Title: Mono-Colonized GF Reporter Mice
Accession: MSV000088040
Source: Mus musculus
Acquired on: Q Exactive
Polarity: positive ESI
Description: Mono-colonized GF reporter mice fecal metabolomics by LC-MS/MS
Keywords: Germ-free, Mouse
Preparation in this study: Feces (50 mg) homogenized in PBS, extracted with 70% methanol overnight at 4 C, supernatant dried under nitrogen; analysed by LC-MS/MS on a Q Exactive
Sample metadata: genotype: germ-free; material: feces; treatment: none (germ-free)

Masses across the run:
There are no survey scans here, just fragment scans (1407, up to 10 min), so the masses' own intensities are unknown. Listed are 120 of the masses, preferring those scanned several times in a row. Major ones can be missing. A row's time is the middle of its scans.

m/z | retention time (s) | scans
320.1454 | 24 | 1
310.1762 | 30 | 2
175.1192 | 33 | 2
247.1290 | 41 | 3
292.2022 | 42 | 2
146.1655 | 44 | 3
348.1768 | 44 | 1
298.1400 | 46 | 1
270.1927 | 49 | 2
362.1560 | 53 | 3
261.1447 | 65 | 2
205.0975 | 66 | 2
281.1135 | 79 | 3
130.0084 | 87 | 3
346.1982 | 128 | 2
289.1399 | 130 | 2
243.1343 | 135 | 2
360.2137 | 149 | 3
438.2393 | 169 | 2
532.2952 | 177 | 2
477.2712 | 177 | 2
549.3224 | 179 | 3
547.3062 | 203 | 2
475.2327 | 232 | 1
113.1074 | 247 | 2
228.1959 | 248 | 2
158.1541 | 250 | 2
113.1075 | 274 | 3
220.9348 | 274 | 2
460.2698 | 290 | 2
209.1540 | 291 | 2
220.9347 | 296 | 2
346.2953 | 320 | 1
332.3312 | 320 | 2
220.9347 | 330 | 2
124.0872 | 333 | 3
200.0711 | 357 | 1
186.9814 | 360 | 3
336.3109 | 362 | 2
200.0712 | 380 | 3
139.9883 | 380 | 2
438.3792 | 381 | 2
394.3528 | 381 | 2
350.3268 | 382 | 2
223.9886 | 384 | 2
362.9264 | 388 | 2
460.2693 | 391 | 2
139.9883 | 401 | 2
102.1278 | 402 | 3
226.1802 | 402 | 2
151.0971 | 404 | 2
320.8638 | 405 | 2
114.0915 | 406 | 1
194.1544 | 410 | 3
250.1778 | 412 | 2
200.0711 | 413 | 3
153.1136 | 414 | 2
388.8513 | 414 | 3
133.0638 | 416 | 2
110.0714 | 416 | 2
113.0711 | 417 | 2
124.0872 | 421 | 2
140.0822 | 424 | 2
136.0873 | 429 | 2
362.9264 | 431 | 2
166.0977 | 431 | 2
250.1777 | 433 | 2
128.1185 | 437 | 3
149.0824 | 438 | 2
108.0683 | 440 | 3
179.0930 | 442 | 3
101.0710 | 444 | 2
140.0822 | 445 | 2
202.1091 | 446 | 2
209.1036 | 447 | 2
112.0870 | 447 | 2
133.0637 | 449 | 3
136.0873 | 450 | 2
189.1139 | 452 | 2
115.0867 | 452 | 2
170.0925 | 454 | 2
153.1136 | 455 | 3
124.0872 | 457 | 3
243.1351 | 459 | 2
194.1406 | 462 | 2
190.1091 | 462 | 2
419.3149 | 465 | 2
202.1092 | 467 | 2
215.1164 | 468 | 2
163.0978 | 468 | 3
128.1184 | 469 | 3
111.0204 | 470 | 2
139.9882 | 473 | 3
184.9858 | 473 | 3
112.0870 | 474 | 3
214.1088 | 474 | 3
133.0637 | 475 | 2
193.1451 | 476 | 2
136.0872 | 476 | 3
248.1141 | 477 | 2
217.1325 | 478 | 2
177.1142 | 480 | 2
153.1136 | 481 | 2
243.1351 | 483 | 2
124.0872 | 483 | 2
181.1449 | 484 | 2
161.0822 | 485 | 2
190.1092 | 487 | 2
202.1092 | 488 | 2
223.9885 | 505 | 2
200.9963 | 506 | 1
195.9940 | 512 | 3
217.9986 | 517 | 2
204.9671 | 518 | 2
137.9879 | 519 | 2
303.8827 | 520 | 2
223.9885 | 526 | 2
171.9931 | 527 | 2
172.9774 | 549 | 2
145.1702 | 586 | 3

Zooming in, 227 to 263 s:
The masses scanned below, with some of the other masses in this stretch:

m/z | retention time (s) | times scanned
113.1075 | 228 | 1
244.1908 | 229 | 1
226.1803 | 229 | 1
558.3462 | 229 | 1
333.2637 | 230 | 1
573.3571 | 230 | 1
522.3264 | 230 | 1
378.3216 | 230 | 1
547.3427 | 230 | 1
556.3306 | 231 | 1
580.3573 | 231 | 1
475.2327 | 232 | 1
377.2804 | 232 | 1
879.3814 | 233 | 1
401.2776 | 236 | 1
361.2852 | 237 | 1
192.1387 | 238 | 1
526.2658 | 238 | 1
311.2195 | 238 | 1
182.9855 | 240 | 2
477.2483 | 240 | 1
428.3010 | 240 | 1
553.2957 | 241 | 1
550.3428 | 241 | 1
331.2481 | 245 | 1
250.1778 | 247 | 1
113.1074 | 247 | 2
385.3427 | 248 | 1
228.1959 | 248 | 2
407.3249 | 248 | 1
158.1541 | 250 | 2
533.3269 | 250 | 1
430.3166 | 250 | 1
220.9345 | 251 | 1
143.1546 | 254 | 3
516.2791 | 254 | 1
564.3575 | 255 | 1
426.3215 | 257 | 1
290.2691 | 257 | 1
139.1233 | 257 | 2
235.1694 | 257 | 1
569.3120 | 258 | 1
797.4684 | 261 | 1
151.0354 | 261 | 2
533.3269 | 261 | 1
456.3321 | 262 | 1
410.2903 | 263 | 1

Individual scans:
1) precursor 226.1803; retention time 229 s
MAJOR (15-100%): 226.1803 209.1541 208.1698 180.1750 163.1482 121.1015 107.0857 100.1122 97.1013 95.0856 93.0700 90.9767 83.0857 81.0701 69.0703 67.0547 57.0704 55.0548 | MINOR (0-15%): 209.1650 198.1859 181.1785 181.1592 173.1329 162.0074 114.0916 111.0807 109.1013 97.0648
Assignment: Best ion formula, uncertain: C13H24NO2+.
Assigned peaks: m/z 55.0548 C4H7+ | m/z 57.0704 C4H9+ | m/z 67.0547 C5H7+ | m/z 69.0703 C5H9+ | m/z 81.0701 C6H9+ | m/z 83.0857 C6H11+ | m/z 93.0700 C7H9+ | m/z 95.0856 C7H11+ | m/z 97.0648 C6H9O+ | m/z 97.1013 C7H13+ | m/z 100.1122 C6H14N+ | m/z 107.0857 C8H11+ | m/z 109.1013 C8H13+ | m/z 111.0807 C7H11O+ | m/z 114.0916 C6H12NO+ | m/z 121.1015 C9H13+ | m/z 163.1482 C12H19+ | m/z 173.1329 C13H17+ | m/z 180.1750 C12H22N+ | m/z 181.1592 C12H21O+ | m/z 198.1859 C12H24NO+ | m/z 208.1698 C13H22NO+ | m/z 209.1541 C13H21O2+ | m/z 226.1803 precursor

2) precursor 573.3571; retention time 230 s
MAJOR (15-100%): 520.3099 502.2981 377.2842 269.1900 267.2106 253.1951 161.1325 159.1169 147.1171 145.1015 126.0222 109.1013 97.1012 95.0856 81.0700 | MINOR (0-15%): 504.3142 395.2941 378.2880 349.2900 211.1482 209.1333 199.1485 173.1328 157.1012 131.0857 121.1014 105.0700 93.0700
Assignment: Ion C29H53N2O7S+, likely [M+NH4]+ of C29H49NO7S; structure open. Class: Steroids and steroid derivatives.
Assigned peaks: m/z 81.0700 C6H9+ | m/z 93.0700 C7H9+ | m/z 95.0856 C7H11+ | m/z 97.1012 C7H13+ | m/z 105.0700 C8H9+ | m/z 109.1013 C8H13+ | m/z 121.1014 C9H13+ | m/z 126.0222 C2H8NO3S+ | m/z 131.0857 C10H11+ | m/z 145.1015 C11H13+ | m/z 147.1171 C11H15+ | m/z 157.1012 C12H13+ | m/z 159.1169 C12H15+ | m/z 161.1325 C12H17+ | m/z 173.1328 C13H17+ | m/z 199.1485 C15H19+ | m/z 209.1333 C16H17+ | m/z 211.1482 C16H19+ | m/z 253.1951 C19H25+ | m/z 267.2106 C20H27+ | m/z 269.1900 C19H25O+ | m/z 502.2981 C29H44NO4S+ | m/z 520.3099 C29H46NO5S+

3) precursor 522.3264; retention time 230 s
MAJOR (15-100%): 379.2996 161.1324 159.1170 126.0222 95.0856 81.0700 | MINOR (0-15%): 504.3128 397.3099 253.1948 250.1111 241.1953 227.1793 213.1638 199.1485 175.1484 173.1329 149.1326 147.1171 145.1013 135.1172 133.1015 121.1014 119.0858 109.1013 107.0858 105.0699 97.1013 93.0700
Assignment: Level 3: related to the [M+H-2H2O]+ ion of (((7a,12b)-7,12-dihydroxy-24-oxocholan-24-yl)amino)ethanesulfonic acid, CC(CCC(=O)NCCS(=O)(=O)O)C1CCC2C3C(O)CC4CCCCC4(C)C3CC(O)C12C, with +C3H6O (+58.0419 Da). 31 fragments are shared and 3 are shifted. Ion formula C29H48NO5S+. Treat the relationship as a lead only.
Assigned peaks: m/z 81.0700 C6H9+ | m/z 93.0700 C7H9+ | m/z 95.0856 C7H11+ | m/z 105.0699 C8H9+ | m/z 107.0858 C8H11+ | m/z 109.1013 C8H13+ | m/z 119.0858 C9H11+ | m/z 121.1014 C9H13+ | m/z 126.0222 C2H8NO3S+ | m/z 133.1015 C10H13+ | m/z 135.1172 C10H15+ | m/z 145.1013 C11H13+ | m/z 147.1171 C11H15+ | m/z 149.1326 C11H17+ | m/z 159.1170 C12H15+ | m/z 161.1324 C12H17+ | m/z 173.1329 C13H17+ | m/z 175.1484 C13H19+ | m/z 199.1485 C15H19+ | m/z 213.1638 C16H21+ | m/z 227.1793 C17H23+ | m/z 379.2996 C27H39O+ | m/z 397.3099 C27H41O2+

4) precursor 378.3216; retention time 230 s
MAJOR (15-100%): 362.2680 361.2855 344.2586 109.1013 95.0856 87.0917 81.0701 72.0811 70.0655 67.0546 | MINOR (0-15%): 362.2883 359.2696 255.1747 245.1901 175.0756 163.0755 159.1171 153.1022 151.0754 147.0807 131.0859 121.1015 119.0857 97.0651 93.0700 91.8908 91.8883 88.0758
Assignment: Best ion formula, uncertain: C20H44NO5+. A better scan would help confirm this.
Assigned peaks: m/z 67.0546 C5H7+ | m/z 70.0655 C4H8N+ | m/z 72.0811 C4H10N+ | m/z 81.0701 C6H9+ | m/z 88.0758 C4H10NO+ | m/z 93.0700 C7H9+ | m/z 95.0856 C7H11+ | m/z 97.0651 C6H9O+ | m/z 109.1013 C8H13+ | m/z 119.0857 C9H11+ | m/z 121.1015 C9H13+ | m/z 131.0859 C10H11+ | m/z 147.0807 C10H11O+ | m/z 151.0754 C9H11O2+ | m/z 159.1171 C12H15+

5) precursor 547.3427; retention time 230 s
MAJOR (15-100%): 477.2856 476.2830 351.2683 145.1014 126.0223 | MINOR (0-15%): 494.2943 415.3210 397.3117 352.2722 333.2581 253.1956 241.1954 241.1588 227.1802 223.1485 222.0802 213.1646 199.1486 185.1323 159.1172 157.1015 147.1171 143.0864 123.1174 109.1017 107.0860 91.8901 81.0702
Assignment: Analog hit: Taurocholic acid | CC(CCC(=O)NCCS(=O)(=O)O)C1CCC2C3C(O)CC4CC(O)CCC4(C)C3CC(O)C12C | [M+NH4]+ | delta +14.0157 | +CH2. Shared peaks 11, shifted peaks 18. So [M+NH4]+ of C27H47NO7S. The formula is firmer than the structure.
Assigned peaks: m/z 81.0702 C6H9+ | m/z 107.0860 C8H11+ | m/z 109.1017 C8H13+ | m/z 123.1174 C9H15+ | m/z 126.0223 C2H8NO3S+ | m/z 143.0864 C11H11+ | m/z 145.1014 C11H13+ | m/z 147.1171 C11H15+ | m/z 157.1015 C12H13+ | m/z 159.1172 C12H15+ | m/z 185.1323 C14H17+ | m/z 199.1486 C15H19+ | m/z 213.1646 C16H21+ | m/z 222.0802 C8H16NO4S+ | m/z 227.1802 C17H23+ | m/z 241.1588 C17H21O+ | m/z 241.1954 C18H25+ | m/z 476.2830 C27H42NO4S+ | m/z 494.2943 C27H44NO5S+

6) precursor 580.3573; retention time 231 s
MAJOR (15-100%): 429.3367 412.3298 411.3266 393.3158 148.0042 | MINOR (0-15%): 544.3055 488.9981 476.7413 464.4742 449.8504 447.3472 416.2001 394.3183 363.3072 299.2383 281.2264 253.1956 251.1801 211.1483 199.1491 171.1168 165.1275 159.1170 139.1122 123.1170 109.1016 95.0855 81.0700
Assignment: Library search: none. Formula: undetermined. By mass alone: 171.1168 C13H15+, 139.1122 C9H15O+, 123.1170 C9H15+, 95.0855 C7H11+, 81.0700 C6H9+.

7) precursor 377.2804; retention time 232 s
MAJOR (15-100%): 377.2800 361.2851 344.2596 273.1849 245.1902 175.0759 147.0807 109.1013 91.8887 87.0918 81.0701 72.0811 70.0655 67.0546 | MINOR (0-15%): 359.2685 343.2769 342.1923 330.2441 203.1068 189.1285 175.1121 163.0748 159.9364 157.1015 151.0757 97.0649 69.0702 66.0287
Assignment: Ion formula C22H37N2O3+; adduct and structure open.
Assigned peaks: m/z 67.0546 C5H7+ | m/z 69.0702 C5H9+ | m/z 70.0655 C4H8N+ | m/z 72.0811 C4H10N+ | m/z 81.0701 C6H9+ | m/z 87.0918 C4H11N2+ | m/z 97.0649 C6H9O+ | m/z 109.1013 C8H13+ | m/z 147.0807 C10H11O+ | m/z 151.0757 C9H11O2+ | m/z 157.1015 C12H13+ | m/z 163.0748 C10H11O2+ | m/z 175.0759 C11H11O2+ | m/z 175.1121 C12H15O+ | m/z 189.1285 C13H17O+ | m/z 203.1068 C13H15O2+ | m/z 245.1902 C17H25O+ | m/z 273.1849 C18H25O2+ | m/z 330.2441 C21H32NO2+ | m/z 359.2685 C22H35N2O2+ | m/z 377.2800 precursor

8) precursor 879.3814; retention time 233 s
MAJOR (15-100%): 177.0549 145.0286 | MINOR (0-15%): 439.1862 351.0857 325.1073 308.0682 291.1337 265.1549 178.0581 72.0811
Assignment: Best ion formula, uncertain: C48H55N4O12+.
Assigned peaks: m/z 72.0811 C4H10N+ | m/z 145.0286 C9H5O2+ | m/z 177.0549 C10H9O3+ | m/z 265.1549 C14H21N2O3+ | m/z 439.1862 C24H27N2O6+

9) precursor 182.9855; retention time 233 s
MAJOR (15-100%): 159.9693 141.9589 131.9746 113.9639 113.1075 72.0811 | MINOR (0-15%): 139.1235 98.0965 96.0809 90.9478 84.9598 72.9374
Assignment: Likely inorganic or metal-containing ion.

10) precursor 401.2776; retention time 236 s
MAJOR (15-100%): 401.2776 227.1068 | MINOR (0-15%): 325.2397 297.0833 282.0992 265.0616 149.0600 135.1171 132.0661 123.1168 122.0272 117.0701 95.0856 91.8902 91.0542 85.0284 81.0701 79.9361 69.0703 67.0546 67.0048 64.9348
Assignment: Best ion formula, uncertain: C22H38N2NaO3+. Another ion of the same compound would help confirm this.

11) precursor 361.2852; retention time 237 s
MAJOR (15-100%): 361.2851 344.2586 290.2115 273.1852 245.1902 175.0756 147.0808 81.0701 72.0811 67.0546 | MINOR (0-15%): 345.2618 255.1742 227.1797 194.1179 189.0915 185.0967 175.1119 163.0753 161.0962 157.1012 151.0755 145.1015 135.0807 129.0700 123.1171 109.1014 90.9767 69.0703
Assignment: Ion formula C22H37N2O2+; adduct and structure open.
Assigned peaks: m/z 67.0546 C5H7+ | m/z 69.0703 C5H9+ | m/z 72.0811 C4H10N+ | m/z 81.0701 C6H9+ | m/z 109.1014 C8H13+ | m/z 123.1171 C9H15+ | m/z 129.0700 C10H9+ | m/z 135.0807 C9H11O+ | m/z 145.1015 C11H13+ | m/z 147.0808 C10H11O+ | m/z 151.0755 C9H11O2+ | m/z 157.1012 C12H13+ | m/z 161.0962 C11H13O+ | m/z 163.0753 C10H11O2+ | m/z 175.0756 C11H11O2+ | m/z 175.1119 C12H15O+ | m/z 185.0967 C13H13O+ | m/z 189.0915 C12H13O2+ | m/z 194.1179 C11H16NO2+ | m/z 227.1797 C17H23+ | m/z 245.1902 C17H25O+ | m/z 273.1852 C18H25O2+ | m/z 290.2115 C18H28NO2+ | m/z 344.2586 C22H34NO2+ | m/z 361.2851 precursor

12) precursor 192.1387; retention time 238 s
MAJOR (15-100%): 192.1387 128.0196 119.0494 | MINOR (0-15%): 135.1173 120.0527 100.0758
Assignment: Ion formula C12H18NO+; adduct and structure open. Class: Benzene and substituted derivatives.
Assigned peaks: m/z 100.0758 C5H10NO+ | m/z 119.0494 C8H7O+ | m/z 192.1387 precursor

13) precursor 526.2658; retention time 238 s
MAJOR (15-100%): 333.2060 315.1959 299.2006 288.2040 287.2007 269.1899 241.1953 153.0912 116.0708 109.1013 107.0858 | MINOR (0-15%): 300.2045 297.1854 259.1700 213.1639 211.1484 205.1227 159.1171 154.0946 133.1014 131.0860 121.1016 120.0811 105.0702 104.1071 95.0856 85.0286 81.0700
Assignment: Ion C26H40NO10+, likely [M+NH4]+ of C26H36O10; structure open.
Assigned peaks: m/z 81.0700 C6H9+ | m/z 85.0286 C4H5O2+ | m/z 95.0856 C7H11+ | m/z 105.0702 C8H9+ | m/z 107.0858 C8H11+ | m/z 109.1013 C8H13+ | m/z 121.1016 C9H13+ | m/z 131.0860 C10H11+ | m/z 133.1014 C10H13+ | m/z 153.0912 C9H13O2+ | m/z 159.1171 C12H15+ | m/z 205.1227 C13H17O2+ | m/z 211.1484 C16H19+ | m/z 213.1639 C16H21+ | m/z 241.1953 C18H25+ | m/z 259.1700 C17H23O2+ | m/z 269.1899 C19H25O+ | m/z 287.2007 C19H27O2+ | m/z 297.1854 C20H25O2+ | m/z 299.2006 C20H27O2+ | m/z 315.1959 C20H27O3+ | m/z 333.2060 C20H29O4+

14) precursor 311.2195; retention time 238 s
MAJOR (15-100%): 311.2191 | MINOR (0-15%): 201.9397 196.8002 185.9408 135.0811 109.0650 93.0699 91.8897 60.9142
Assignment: Ion formula C16H32NaO4+; adduct and structure open. Another ion of the same compound would help confirm this.

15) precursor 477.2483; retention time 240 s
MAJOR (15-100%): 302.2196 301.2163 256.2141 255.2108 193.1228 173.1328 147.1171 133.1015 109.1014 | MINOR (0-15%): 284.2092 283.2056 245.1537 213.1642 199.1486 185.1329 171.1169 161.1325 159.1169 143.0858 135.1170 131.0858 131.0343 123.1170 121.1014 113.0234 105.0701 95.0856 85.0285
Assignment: Ion formula C26H37O8+; adduct and structure open.
Assigned peaks: m/z 85.0285 C4H5O2+ | m/z 109.1014 C8H13+ | m/z 113.0234 C5H5O3+ | m/z 121.1014 C9H13+ | m/z 123.1170 C9H15+ | m/z 131.0343 C5H7O4+ | m/z 133.1015 C10H13+ | m/z 135.1170 C10H15+ | m/z 143.0858 C11H11+ | m/z 147.1171 C11H15+ | m/z 159.1169 C12H15+ | m/z 161.1325 C12H17+ | m/z 173.1328 C13H17+ | m/z 185.1329 C14H17+ | m/z 193.1228 C12H17O2+ | m/z 199.1486 C15H19+ | m/z 213.1642 C16H21+ | m/z 255.2108 C19H27+ | m/z 283.2056 C20H27O+ | m/z 301.2163 C20H29O2+

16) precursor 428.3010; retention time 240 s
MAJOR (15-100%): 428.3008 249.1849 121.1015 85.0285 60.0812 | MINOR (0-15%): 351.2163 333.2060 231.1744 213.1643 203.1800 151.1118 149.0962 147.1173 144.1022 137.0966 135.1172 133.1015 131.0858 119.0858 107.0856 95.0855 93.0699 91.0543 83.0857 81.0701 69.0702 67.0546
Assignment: acylcarnitine; CAR 16:2;O2; C23H41NO6; [M+H]+. The places of the oxygens and of any double bond are not determined.
Assigned peaks: m/z 60.0812 C3H10N+ | m/z 81.0701 C6H9+ | m/z 83.0857 C6H11+ | m/z 85.0285 C4H5O2+ | m/z 93.0699 C7H9+ | m/z 95.0855 C7H11+ | m/z 107.0856 C8H11+ | m/z 119.0858 C9H11+ | m/z 121.1015 C9H13+ | m/z 133.1015 C10H13+ | m/z 135.1172 C10H15+ | m/z 137.0966 C9H13O+ | m/z 144.1022 C7H14NO2+ | m/z 147.1173 C11H15+ | m/z 149.0962 C10H13O+ | m/z 203.1800 C15H23+ | m/z 213.1643 C16H21+ | m/z 231.1744 C16H23O+ | m/z 249.1849 C16H25O2+ | m/z 351.2163 C20H31O5+ | m/z 428.3008 precursor

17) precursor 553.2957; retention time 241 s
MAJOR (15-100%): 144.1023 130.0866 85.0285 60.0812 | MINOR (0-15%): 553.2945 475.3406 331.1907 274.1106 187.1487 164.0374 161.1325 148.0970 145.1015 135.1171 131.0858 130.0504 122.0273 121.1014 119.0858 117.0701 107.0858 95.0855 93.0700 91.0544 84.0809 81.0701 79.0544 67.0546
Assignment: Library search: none. Candidate ion formulas, none certain: C28H45N2O7S+, score 0.11. By mass alone: 144.1023 C7H14NO2+, 135.1171 C10H15+, 131.0858 C10H11+, 130.0866 C6H12NO2+, 119.0858 C9H11+, 117.0701 C9H9+, 95.0855 C7H11+, 93.0700 C7H9+, 91.0544 C7H7+, 85.0285 C4H5O2+, 84.0809 C5H10N+, 81.0701 C6H9+, 79.0544 C6H7+, 67.0546 C5H7+, 60.0812 C3H10N+. Often a marker: 85.0285 (the acylcarnitine marker); isomers are possible.

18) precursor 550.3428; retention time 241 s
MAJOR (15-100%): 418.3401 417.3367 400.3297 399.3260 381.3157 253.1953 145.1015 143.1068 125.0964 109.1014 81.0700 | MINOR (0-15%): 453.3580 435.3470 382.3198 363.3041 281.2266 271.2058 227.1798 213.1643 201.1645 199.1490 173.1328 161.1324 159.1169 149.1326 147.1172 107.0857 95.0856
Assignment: Ion formula C27H52NO8S+; adduct and structure open.

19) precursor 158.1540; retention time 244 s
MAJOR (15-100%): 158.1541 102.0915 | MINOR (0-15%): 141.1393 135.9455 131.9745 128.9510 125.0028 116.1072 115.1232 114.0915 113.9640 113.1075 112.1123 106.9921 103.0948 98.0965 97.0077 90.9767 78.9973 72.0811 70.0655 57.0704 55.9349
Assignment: Ion formula C9H20NO+; adduct and structure open.
Assigned peaks: m/z 57.0704 C4H9+ | m/z 70.0655 C4H8N+ | m/z 72.0811 C4H10N+ | m/z 98.0965 C6H12N+ | m/z 102.0915 C5H12NO+ | m/z 114.0915 C6H12NO+ | m/z 116.1072 C6H14NO+ | m/z 158.1541 precursor

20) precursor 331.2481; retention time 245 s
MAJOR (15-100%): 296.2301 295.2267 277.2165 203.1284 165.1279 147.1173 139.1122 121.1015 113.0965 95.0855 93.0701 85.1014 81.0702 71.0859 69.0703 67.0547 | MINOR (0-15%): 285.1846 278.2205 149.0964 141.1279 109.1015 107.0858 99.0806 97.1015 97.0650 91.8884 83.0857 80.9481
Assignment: Ion C18H35O5+, likely [M+H]+ of C18H34O5; structure open.
Assigned peaks: m/z 67.0547 C5H7+ | m/z 69.0703 C5H9+ | m/z 71.0859 C5H11+ | m/z 81.0702 C6H9+ | m/z 83.0857 C6H11+ | m/z 85.1014 C6H13+ | m/z 93.0701 C7H9+ | m/z 95.0855 C7H11+ | m/z 97.0650 C6H9O+ | m/z 97.1015 C7H13+ | m/z 99.0806 C6H11O+ | m/z 107.0858 C8H11+ | m/z 109.1015 C8H13+ | m/z 113.0965 C7H13O+ | m/z 121.1015 C9H13+ | m/z 139.1122 C9H15O+ | m/z 141.1279 C9H17O+ | m/z 147.1173 C11H15+ | m/z 149.0964 C10H13O+ | m/z 165.1279 C11H17O+ | m/z 203.1284 C10H19O4+ | m/z 277.2165 C18H29O2+ | m/z 295.2267 C18H31O3+

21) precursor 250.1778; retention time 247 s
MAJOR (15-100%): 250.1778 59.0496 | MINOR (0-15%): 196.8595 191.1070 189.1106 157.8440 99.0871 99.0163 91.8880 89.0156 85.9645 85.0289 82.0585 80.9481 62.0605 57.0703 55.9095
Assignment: Ion formula C13H25NNaO2+; adduct and structure open. Another ion of the same compound would help confirm this.
Assigned peaks: m/z 57.0703 C4H9+ | m/z 59.0496 C3H7O+ | m/z 62.0605 C2H8NO+ | m/z 85.0289 C4H5O2+ | m/z 250.1778 precursor

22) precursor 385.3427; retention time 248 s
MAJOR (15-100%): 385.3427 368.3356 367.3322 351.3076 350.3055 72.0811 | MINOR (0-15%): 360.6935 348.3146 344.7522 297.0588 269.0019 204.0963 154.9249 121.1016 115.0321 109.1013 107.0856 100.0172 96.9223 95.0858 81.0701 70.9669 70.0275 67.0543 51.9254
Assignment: Ion C22H45N2O3+, likely [M+H]+ of C22H44N2O3; structure open.
Assigned peaks: m/z 67.0543 C5H7+ | m/z 72.0811 C4H10N+ | m/z 81.0701 C6H9+ | m/z 95.0858 C7H11+ | m/z 107.0856 C8H11+ | m/z 109.1013 C8H13+ | m/z 121.1016 C9H13+ | m/z 350.3055 C22H40NO2+ | m/z 367.3322 C22H43N2O2+ | m/z 385.3427 precursor

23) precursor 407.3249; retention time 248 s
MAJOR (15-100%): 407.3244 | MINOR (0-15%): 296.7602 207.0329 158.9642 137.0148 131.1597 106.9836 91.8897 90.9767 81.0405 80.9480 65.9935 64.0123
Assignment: Elutes with scan 22, and together they fit one molecule, C22H44N2O3, as [M+H]+ there and [M+Na]+ here. The ion is then C22H44N2NaO3+.

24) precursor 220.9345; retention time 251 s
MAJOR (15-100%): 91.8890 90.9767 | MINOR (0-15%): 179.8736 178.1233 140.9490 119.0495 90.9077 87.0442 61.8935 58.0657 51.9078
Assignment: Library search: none. Formula: undetermined.

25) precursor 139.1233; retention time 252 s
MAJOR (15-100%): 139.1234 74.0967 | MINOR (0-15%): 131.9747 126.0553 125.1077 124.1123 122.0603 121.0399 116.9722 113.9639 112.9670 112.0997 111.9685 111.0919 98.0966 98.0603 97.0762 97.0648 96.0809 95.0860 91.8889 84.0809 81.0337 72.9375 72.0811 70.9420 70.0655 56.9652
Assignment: Best ion formula, uncertain: C8H15N2+. This spectrum alone may not be enough to confirm it.
Assigned peaks: m/z 70.0655 C4H8N+ | m/z 72.0811 C4H10N+ | m/z 74.0967 C4H12N+ | m/z 84.0809 C5H10N+ | m/z 95.0860 C7H11+ | m/z 96.0809 C6H10N+ | m/z 97.0762 C5H9N2+ | m/z 98.0966 C6H12N+ | m/z 111.0919 C6H11N2+ | m/z 125.1077 C7H13N2+ | m/z 139.1234 precursor

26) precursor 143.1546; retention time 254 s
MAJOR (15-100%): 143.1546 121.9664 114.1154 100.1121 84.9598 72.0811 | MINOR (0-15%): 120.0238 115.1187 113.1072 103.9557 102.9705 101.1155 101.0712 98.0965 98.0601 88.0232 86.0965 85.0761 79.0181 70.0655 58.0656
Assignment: Ion C8H19N2+, likely [M+H]+ of C8H18N2; structure open.
Assigned peaks: m/z 58.0656 C3H8N+ | m/z 72.0811 C4H10N+ | m/z 85.0761 C4H9N2+ | m/z 86.0965 C5H12N+ | m/z 98.0965 C6H12N+ | m/z 100.1121 C6H14N+ | m/z 113.1072 C6H13N2+ | m/z 143.1546 precursor

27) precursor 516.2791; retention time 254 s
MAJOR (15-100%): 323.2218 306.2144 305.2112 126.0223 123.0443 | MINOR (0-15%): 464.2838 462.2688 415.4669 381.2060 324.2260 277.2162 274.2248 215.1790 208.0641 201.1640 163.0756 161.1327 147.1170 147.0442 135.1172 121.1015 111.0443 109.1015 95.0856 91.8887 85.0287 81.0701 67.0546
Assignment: Ion C25H42NO10+, likely [M+NH4]+ of C25H38O10; structure open. A better scan would help confirm this.
Assigned peaks: m/z 67.0546 C5H7+ | m/z 81.0701 C6H9+ | m/z 85.0287 C4H5O2+ | m/z 95.0856 C7H11+ | m/z 109.1015 C8H13+ | m/z 111.0443 C6H7O2+ | m/z 121.1015 C9H13+ | m/z 123.0443 C7H7O2+ | m/z 135.1172 C10H15+ | m/z 147.0442 C9H7O2+ | m/z 147.1170 C11H15+ | m/z 161.1327 C12H17+ | m/z 163.0756 C10H11O2+ | m/z 201.1640 C15H21+ | m/z 215.1790 C16H23+ | m/z 277.2162 C18H29O2+ | m/z 305.2112 C19H29O3+ | m/z 323.2218 C19H31O4+ | m/z 381.2060 C24H29O4+ | m/z 462.2688 C22H40NO9+

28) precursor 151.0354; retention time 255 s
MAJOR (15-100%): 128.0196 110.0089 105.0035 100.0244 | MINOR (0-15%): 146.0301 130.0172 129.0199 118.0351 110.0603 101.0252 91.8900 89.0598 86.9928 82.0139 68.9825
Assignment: Probably not a sample metabolite as such: magnesium adduct ion, MgC5H7N2O2+.

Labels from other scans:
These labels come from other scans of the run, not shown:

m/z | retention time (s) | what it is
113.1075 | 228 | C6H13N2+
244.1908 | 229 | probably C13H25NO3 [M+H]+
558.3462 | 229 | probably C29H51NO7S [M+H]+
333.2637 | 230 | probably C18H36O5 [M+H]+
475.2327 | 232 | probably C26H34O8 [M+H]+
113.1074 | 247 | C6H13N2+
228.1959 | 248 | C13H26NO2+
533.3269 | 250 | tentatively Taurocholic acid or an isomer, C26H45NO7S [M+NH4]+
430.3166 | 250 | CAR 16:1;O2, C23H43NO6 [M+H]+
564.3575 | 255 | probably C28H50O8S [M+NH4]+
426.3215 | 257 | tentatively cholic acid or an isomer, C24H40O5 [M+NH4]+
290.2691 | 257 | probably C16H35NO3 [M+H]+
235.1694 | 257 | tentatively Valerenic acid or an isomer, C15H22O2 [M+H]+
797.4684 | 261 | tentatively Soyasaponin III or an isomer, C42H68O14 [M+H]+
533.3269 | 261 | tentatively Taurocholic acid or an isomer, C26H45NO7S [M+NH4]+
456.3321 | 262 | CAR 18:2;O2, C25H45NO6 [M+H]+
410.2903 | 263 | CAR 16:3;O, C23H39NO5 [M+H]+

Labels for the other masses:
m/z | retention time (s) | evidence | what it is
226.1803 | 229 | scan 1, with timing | probably [M+H-H2O]+ of the molecule that gives 244.1908 (C13H25NO3)
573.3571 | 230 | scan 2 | probably C29H49NO7S [M+NH4]+
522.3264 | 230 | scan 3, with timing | probably [M+H-2H2O]+ of the molecule that gives 558.3462 (C29H51NO7S)
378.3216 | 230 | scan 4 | tentatively C20H44NO5+
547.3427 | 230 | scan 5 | probably C27H47NO7S [M+NH4]+
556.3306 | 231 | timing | probably [M+H]+ of the molecule that gives 573.3571 (C29H49NO7S)
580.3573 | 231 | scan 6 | unassigned
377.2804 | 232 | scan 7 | C22H37N2O3+
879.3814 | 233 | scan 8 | tentatively C48H55N4O12+
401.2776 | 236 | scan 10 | tentatively C22H38N2NaO3+
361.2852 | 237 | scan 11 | C22H37N2O2+
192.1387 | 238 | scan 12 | C12H18NO+
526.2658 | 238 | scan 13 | probably C26H36O10 [M+NH4]+
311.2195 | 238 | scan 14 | probably C16H32NaO4+
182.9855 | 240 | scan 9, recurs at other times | probably an inorganic or metal-containing ion (perhaps background, or a peak's tail)
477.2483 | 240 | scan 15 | C26H37O8+
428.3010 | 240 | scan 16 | CAR 16:2;O2, C23H41NO6 [M+H]+
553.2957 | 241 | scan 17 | unassigned
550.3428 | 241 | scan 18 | probably C27H52NO8S+
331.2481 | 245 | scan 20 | probably C18H34O5 [M+H]+
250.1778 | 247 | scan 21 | probably C13H25NNaO2+
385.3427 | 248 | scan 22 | probably C22H44N2O3 [M+H]+
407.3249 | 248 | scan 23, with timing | probably [M+Na]+ of the molecule that gives 385.3427 (C22H44N2O3)
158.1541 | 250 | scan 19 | C9H20NO+
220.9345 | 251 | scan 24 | unassigned
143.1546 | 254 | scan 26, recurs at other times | probably C8H18N2 [M+H]+ (perhaps background, or a peak's tail)
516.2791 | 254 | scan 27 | probably C25H38O10 [M+NH4]+
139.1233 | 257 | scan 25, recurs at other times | tentatively C8H15N2+ (perhaps background, or a peak's tail)
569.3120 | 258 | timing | probably [M+Na]+ of the molecule that gives 564.3575 (C28H50O8S)
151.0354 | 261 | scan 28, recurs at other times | probably a magnesium adduct ion (perhaps background, or a peak's tail)

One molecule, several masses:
- At 229 s, 2 masses probably come from one molecule, C13H25NO3: 244.1908 [M+H]+ and 226.1803 [M+H-H2O]+.
- At 229 s, 2 masses probably come from one molecule, C29H51NO7S: 558.3462 [M+H]+ and 522.3264 [M+H-2H2O]+.
- At 230 s, 2 masses probably come from one molecule, C29H49NO7S: 573.3571 [M+NH4]+ and 556.3306 [M+H]+.
- At 248 s, 2 masses probably come from one molecule, C22H44N2O3: 385.3427 [M+H]+ and 407.3249 [M+Na]+.
- At 255 s, 2 masses probably come from one molecule, C28H50O8S: 564.3575 [M+NH4]+ and 569.3120 [M+Na]+.